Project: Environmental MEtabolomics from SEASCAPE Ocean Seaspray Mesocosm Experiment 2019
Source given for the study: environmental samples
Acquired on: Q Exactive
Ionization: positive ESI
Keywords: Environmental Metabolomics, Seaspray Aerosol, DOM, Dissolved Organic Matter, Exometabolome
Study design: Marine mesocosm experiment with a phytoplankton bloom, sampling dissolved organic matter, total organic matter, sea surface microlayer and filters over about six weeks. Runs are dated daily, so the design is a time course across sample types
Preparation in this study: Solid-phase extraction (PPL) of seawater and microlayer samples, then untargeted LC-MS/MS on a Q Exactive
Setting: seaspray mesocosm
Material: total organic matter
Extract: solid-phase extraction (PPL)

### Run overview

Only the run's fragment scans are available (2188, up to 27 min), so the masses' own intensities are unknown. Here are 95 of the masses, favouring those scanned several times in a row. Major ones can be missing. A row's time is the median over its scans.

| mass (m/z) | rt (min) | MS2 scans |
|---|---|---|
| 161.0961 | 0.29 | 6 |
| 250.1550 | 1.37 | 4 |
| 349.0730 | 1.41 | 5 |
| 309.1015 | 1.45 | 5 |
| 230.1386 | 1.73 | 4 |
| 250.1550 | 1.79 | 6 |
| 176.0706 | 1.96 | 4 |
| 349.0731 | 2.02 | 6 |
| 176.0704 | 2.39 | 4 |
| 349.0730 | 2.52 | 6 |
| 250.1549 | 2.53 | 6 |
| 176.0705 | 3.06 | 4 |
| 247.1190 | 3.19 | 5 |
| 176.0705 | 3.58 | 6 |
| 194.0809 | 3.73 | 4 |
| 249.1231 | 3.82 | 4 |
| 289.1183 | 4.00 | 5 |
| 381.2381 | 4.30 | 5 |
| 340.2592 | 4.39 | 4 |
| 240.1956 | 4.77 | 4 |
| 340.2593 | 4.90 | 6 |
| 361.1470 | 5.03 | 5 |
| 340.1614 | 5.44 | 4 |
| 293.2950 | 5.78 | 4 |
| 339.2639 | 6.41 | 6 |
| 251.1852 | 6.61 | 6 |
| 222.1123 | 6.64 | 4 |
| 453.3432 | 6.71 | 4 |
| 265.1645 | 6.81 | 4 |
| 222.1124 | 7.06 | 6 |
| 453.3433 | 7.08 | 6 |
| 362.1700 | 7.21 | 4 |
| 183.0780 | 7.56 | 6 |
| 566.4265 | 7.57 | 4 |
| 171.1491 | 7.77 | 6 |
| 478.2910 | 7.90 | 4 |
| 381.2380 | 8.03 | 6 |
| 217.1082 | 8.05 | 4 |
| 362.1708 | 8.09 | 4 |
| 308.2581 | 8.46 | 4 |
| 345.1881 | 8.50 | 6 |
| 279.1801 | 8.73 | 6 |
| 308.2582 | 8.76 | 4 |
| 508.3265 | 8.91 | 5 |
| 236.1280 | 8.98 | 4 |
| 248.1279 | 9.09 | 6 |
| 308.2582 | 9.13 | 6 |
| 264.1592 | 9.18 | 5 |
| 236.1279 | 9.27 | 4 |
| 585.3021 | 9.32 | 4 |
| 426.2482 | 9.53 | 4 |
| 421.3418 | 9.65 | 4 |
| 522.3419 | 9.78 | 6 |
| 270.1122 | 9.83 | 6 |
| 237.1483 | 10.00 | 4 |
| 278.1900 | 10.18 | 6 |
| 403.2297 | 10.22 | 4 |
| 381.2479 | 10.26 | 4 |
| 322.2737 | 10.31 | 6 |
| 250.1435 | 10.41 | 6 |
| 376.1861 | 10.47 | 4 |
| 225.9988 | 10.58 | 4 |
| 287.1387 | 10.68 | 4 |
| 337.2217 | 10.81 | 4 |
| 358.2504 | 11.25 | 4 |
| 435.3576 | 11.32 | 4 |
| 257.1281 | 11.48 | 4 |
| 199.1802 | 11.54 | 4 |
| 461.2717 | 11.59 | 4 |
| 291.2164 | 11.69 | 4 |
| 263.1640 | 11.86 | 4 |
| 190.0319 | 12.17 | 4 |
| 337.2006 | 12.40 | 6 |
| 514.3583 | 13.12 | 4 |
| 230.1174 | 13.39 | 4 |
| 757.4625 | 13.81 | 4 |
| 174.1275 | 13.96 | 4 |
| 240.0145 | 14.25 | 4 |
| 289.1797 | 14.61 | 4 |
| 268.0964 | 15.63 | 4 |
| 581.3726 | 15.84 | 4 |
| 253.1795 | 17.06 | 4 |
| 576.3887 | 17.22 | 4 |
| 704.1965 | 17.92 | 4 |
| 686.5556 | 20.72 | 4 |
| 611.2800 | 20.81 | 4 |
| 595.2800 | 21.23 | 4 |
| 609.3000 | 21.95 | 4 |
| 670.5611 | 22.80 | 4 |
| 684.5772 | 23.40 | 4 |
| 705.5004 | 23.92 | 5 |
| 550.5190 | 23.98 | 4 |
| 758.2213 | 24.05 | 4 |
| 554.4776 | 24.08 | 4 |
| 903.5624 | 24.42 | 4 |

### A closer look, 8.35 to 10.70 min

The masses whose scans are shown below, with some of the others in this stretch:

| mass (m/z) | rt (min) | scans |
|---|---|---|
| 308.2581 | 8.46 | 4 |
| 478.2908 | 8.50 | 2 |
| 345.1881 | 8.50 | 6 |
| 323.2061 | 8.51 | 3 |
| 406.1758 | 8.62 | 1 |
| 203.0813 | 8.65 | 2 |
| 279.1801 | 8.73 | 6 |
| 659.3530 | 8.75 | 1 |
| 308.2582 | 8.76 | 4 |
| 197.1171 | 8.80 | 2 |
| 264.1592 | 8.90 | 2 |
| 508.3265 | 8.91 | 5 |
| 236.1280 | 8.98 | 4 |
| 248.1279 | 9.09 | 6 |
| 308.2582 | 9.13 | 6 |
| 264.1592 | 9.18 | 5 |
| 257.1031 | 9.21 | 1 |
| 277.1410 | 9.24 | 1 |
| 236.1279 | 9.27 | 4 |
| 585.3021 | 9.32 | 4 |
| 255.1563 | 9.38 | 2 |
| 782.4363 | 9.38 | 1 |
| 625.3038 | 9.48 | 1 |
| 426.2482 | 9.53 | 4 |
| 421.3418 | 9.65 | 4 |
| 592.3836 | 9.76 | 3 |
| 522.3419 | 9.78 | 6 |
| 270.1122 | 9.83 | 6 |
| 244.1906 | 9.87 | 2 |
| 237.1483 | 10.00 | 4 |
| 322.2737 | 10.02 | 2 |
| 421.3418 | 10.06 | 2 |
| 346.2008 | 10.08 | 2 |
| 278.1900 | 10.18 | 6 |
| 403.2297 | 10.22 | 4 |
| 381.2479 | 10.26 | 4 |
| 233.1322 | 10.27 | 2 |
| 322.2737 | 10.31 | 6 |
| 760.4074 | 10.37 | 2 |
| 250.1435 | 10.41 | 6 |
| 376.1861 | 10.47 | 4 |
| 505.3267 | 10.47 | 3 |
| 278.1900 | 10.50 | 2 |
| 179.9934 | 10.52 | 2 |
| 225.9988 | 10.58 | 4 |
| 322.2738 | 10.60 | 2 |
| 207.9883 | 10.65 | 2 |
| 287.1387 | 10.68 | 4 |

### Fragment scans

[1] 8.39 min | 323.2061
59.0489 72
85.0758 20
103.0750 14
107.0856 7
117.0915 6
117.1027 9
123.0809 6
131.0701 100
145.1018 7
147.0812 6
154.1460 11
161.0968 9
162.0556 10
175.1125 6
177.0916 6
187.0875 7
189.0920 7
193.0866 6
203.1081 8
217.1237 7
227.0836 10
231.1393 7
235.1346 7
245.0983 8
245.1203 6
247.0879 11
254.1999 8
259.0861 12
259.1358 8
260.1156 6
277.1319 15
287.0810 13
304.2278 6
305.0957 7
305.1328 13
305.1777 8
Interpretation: Likely formula C15H30O7 ([M+H]+, ion C15H31O7+). Class: Organooxygen compounds. A better scan would help confirm this.
Possible structures for C15H30O7 [M+H]+ (probability):
- CC(O)COC(C)COC(C)COC(C)COC(C)C(=O)O (in silico), p=0.15
- CC(O)COC(C)COC(C)COC(C)COCCC(=O)O, p=0.03
- not listed, p=0.82

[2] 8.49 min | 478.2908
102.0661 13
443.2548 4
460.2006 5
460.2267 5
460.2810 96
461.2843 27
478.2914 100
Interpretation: Mass differences fit H2O to 460.2810. Peaks explained: 460.2810 C25H38N3O5+, 443.2548 C25H35N2O5+, 102.0661 C3H8N3O+. Likely formula C25H39N3O6 ([M+H]+, ion C25H40N3O6+).

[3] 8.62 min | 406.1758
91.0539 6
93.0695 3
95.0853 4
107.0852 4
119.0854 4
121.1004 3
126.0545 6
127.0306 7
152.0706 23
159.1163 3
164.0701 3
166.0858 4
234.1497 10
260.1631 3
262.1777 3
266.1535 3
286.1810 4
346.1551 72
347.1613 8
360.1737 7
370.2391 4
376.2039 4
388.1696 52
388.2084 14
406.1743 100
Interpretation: Mass differences fit C2H4O2 to 346.1551. Assigned ions: 346.1551 C21H20N3O2+, 152.0706 C8H10NO2+, 126.0545 C6H8NO2+. Tentative composition C23H24N3O4+.

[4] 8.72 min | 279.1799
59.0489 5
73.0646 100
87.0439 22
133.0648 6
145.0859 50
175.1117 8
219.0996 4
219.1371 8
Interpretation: Assigned product ions: 175.1117 C12H15O+, 145.0859 C7H13O3+, 133.0648 C9H9O+, 87.0439 C4H7O2+, 73.0646 C4H9O+, 59.0489 C3H7O+. Likely formula C13H26O6 ([M+H]+, ion C13H27O6+).

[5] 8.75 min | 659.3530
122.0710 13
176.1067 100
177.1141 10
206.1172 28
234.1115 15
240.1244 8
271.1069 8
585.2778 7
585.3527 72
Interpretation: Mass differences fit C2H2O3 to 585.3527. Fragments with one fitting formula: 122.0710 C6H8N3+. No confident formula. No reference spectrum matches.

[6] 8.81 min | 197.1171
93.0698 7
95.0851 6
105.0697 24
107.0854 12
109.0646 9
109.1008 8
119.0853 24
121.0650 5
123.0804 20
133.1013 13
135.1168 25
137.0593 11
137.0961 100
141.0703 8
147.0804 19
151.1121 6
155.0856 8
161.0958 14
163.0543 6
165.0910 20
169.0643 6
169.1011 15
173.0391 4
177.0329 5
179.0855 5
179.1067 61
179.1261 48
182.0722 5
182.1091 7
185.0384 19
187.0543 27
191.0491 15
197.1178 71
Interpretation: Mass differences fit H2O to 179.1067, CH4O to 165.0910, 2 H2O to 161.0958, C2H4O2 to 137.0961. Likely formula C11H16O3 ([M+H]+, ion C11H17O3+).

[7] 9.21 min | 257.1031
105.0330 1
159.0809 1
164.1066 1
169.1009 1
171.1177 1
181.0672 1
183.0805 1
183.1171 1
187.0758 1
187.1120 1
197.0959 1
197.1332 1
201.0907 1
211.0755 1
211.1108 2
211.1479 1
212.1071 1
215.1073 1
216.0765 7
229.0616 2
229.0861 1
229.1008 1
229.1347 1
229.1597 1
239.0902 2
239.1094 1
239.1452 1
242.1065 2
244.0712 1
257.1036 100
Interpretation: Ion formula C13H13N4O2+; adduct and structure open. A better scan would help confirm this.

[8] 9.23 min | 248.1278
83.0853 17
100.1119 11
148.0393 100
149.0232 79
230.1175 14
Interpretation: Mass differences fit H2O to 230.1175. Assigned ions: 230.1175 C14H16NO2+, 149.0232 C8H5O3+, 148.0393 C8H6NO2+, 83.0853 C6H11+. [M+H]+ of C14H17NO3, probably 2-(cyclohexylcarbamoyl)benzoic acid, O=C(O)c1ccccc1C(=O)NC1CCCCC1. Class: Benzene and substituted derivatives.
Possible structures for C14H17NO3 [M+H]+ (probability):
- 2-(cyclohexylcarbamoyl)benzoic acid, O=C(O)c1ccccc1C(=O)NC1CCCCC1, p=0.76
- not listed, p=0.24

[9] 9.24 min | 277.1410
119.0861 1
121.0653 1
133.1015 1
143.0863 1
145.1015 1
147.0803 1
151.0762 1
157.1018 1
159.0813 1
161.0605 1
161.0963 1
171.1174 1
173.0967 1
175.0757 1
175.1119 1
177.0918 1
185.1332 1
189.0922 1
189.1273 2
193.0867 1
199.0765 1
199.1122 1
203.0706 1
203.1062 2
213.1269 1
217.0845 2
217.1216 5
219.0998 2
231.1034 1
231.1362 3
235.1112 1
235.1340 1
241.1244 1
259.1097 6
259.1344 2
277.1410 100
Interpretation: Mass differences fit CH2O2 to 231.1362. Tentative composition C14H22NaO4+. A better scan would help confirm this.

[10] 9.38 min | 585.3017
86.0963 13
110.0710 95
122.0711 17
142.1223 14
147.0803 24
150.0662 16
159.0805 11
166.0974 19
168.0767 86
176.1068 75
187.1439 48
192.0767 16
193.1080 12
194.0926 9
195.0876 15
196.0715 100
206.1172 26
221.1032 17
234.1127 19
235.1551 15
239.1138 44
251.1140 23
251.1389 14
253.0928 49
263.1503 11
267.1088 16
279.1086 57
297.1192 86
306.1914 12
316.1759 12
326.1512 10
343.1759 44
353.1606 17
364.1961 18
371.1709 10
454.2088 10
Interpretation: Fragments: 297.1192 C12H17N4O5+, 279.1086 C12H15N4O4+, 196.0715 C8H10N3O3+, 176.1068 C11H14NO+, 168.0767 C7H10N3O2+, 110.0710 C5H8N3+. Likely formula C29H40N6O7 ([M+H]+, ion C29H41N6O7+). Class: Peptidomimetics.

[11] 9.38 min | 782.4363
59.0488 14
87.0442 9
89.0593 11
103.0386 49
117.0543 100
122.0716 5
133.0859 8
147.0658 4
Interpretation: Fragments: 117.0543 C5H9O3+, 103.0386 C4H7O3+. [M+NH4]+ of C33H64O19; best candidate, uncertain: COC(=O)COCCOCCOCCOCCOCCOCCOCCOCCOCCOCCOCCOCCOCCOCCOCC(=O)O. Class: Carboxylic acids and derivatives.
Possible structures for C33H64O19 [M+NH4]+ (probability):
- COC(=O)COCCOCCOCCOCCOCCOCCOCCOCCOCCOCCOCCOCCOCCOCCOCC(=O)O, p=0.66
- not listed, p=0.34

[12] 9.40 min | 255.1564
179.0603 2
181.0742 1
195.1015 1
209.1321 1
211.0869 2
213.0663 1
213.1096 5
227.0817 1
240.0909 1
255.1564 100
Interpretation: Mass differences fit C3H6 to 213.1096. Tentative composition C12H24NaO4+.

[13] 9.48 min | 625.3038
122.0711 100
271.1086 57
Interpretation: Tentative composition C26H50NaO15+. This ion alone may not settle the call.

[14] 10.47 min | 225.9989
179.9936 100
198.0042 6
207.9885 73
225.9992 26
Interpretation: Mass differences fit H2O to 207.9885, CH2O2 to 179.9936. Fragment formulas: 207.9885 C9H6NOS2+, 198.0042 C8H8NOS2+, 179.9936 C8H6NS2+. [M+H]+ of C9H7NO2S2, probably 2-(1,3-benzothiazol-2-ylsulfanyl)acetic acid, O=C(O)CSc1nc2ccccc2s1. Class: Benzothiazoles.
Possible structures for C9H7NO2S2 [M+H]+ (probability):
- 2-(1,3-benzothiazol-2-ylsulfanyl)acetic acid, O=C(O)CSc1nc2ccccc2s1, p=0.79
- not listed, p=0.21

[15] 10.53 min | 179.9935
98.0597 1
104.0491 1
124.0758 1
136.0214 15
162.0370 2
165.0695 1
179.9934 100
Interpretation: Tentative composition C8H6NS2+. May be an in-source fragment.

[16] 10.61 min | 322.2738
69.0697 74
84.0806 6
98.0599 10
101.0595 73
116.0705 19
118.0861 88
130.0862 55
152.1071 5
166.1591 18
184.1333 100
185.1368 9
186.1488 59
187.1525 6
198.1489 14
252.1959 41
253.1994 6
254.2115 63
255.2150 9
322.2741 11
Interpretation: Mass differences fit C5H8 to 254.2115. Fragment formulas: 184.1333 C10H18NO2+, 118.0861 C5H12NO2+, 69.0697 C5H9+. Likely formula C20H35NO2 ([M+H]+, ion C20H36NO2+).

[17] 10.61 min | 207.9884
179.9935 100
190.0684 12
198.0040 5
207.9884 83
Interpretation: Appears at about the same time as scan 14, and together they fit one molecule, C9H7NO2S2, as [M+H]+ there and [M+H-H2O]+ here. Mass differences fit CO to 179.9935. [M+H-H2O]+ of C9H7NO2S2, probably 2-(1,3-benzothiazol-2-ylsulfanyl)acetic acid, O=C(O)CSc1nc2ccccc2s1. Class: Benzothiazoles.
Possible structures for C9H7NO2S2 [M+H-H2O]+ (probability):
- 2-(1,3-benzothiazol-2-ylsulfanyl)acetic acid, O=C(O)CSc1nc2ccccc2s1, p=0.79
- not listed, p=0.21

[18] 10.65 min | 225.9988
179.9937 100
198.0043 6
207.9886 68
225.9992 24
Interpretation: Mass differences fit H2O to 207.9886, CH2O2 to 179.9937. Fragment formulas: 207.9886 C9H6NOS2+, 198.0043 C8H8NOS2+, 179.9937 C8H6NS2+. [M+H]+ of C9H7NO2S2, probably 2-(1,3-benzothiazol-2-ylsulfanyl)acetic acid, O=C(O)CSc1nc2ccccc2s1. Class: Benzothiazoles.
Possible structures for C9H7NO2S2 [M+H]+ (probability):
- 2-(1,3-benzothiazol-2-ylsulfanyl)acetic acid, O=C(O)CSc1nc2ccccc2s1, p=0.79
- not listed, p=0.21

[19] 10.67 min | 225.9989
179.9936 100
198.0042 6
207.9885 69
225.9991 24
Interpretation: Mass differences fit H2O to 207.9885, CH2O2 to 179.9936. Assigned product ions: 207.9885 C9H6NOS2+, 179.9936 C8H6NS2+. [M+H]+ of C9H7NO2S2, probably 2-(1,3-benzothiazol-2-ylsulfanyl)acetic acid, O=C(O)CSc1nc2ccccc2s1. Class: Benzothiazoles.
Possible structures for C9H7NO2S2 [M+H]+ (probability):
- 2-(1,3-benzothiazol-2-ylsulfanyl)acetic acid, O=C(O)CSc1nc2ccccc2s1, p=0.79
- not listed, p=0.21

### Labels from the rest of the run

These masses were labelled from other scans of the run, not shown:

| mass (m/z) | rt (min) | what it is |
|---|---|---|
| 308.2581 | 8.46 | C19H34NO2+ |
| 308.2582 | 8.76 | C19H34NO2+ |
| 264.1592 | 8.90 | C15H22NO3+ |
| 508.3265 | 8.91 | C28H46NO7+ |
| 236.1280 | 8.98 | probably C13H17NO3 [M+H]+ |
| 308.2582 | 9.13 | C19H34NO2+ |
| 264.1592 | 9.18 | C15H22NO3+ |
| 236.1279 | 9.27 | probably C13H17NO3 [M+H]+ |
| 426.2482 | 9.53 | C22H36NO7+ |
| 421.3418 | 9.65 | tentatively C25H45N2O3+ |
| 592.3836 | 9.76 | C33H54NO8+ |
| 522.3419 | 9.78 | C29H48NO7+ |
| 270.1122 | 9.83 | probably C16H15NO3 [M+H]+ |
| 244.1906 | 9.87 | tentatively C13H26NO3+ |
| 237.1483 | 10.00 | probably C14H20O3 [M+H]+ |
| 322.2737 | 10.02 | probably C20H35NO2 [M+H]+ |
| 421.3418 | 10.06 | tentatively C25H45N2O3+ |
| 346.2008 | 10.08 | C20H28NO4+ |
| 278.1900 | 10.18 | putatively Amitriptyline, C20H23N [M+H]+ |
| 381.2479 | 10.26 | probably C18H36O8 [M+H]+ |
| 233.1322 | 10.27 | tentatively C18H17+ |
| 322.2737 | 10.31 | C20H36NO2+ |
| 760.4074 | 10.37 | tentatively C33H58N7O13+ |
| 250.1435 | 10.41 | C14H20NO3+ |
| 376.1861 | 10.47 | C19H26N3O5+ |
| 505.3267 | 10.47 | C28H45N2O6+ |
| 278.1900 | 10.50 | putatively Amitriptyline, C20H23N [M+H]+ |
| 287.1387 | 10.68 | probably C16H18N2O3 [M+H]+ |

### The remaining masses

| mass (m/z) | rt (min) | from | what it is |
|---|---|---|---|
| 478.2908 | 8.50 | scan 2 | probably C25H39N3O6 [M+H]+ |
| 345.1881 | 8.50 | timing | probably [M+Na]+ of the molecule that gives 323.2061 (C15H30O7) |
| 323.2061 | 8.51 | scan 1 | probably C15H30O7 [M+H]+ |
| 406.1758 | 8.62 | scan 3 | tentatively C23H24N3O4+ |
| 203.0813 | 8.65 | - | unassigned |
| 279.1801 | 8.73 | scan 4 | probably C13H26O6 [M+H]+ |
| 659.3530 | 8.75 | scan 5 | unassigned |
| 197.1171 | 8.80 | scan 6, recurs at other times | probably C11H16O3 [M+H]+ (perhaps background, or a peak's tail) |
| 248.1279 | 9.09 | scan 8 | likely 2-(cyclohexylcarbamoyl)benzoic acid, C14H17NO3 [M+H]+ |
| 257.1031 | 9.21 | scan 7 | probably C13H13N4O2+ |
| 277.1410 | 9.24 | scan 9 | tentatively C14H22NaO4+ |
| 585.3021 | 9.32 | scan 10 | probably C29H40N6O7 [M+H]+ |
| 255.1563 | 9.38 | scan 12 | tentatively C12H24NaO4+ |
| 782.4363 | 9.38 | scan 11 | tentatively COC(=O)COCCOCCOCCOCCOCCOCCOCCOCCOCCOCCOCCOCCOCCOCCOCC(=O)O, C33H64O19 [M+NH4]+, usually a lab contaminant |
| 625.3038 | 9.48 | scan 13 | tentatively C26H50NaO15+ |
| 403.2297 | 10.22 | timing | probably [M+Na]+ of the molecule that gives 381.2479 (C18H36O8) |
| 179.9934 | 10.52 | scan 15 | tentatively C8H6NS2+ |
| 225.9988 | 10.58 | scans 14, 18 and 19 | likely 2-(1,3-benzothiazol-2-ylsulfanyl)acetic acid, C9H7NO2S2 [M+H]+, usually a lab contaminant |
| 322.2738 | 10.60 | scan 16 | probably C20H35NO2 [M+H]+ |
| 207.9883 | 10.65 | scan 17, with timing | probably [M+H-H2O]+ of the molecule that gives 225.9988 (likely 2-(1,3-benzothiazol-2-ylsulfanyl)acetic acid), usually a lab contaminant |

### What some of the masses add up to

- At 8.51 min, 2 masses probably come from one molecule, C15H30O7: 323.2061 [M+H]+ and 345.1881 [M+Na]+.
- At 10.26 min, 2 masses probably come from one molecule, C18H36O8: 381.2479 [M+H]+ and 403.2297 [M+Na]+.
- At 10.58 min, 2 masses probably come from one molecule, likely 2-(1,3-benzothiazol-2-ylsulfanyl)acetic acid (C9H7NO2S2), usually a lab contaminant: 225.9988 [M+H]+ and 207.9883 [M+H-H2O]+.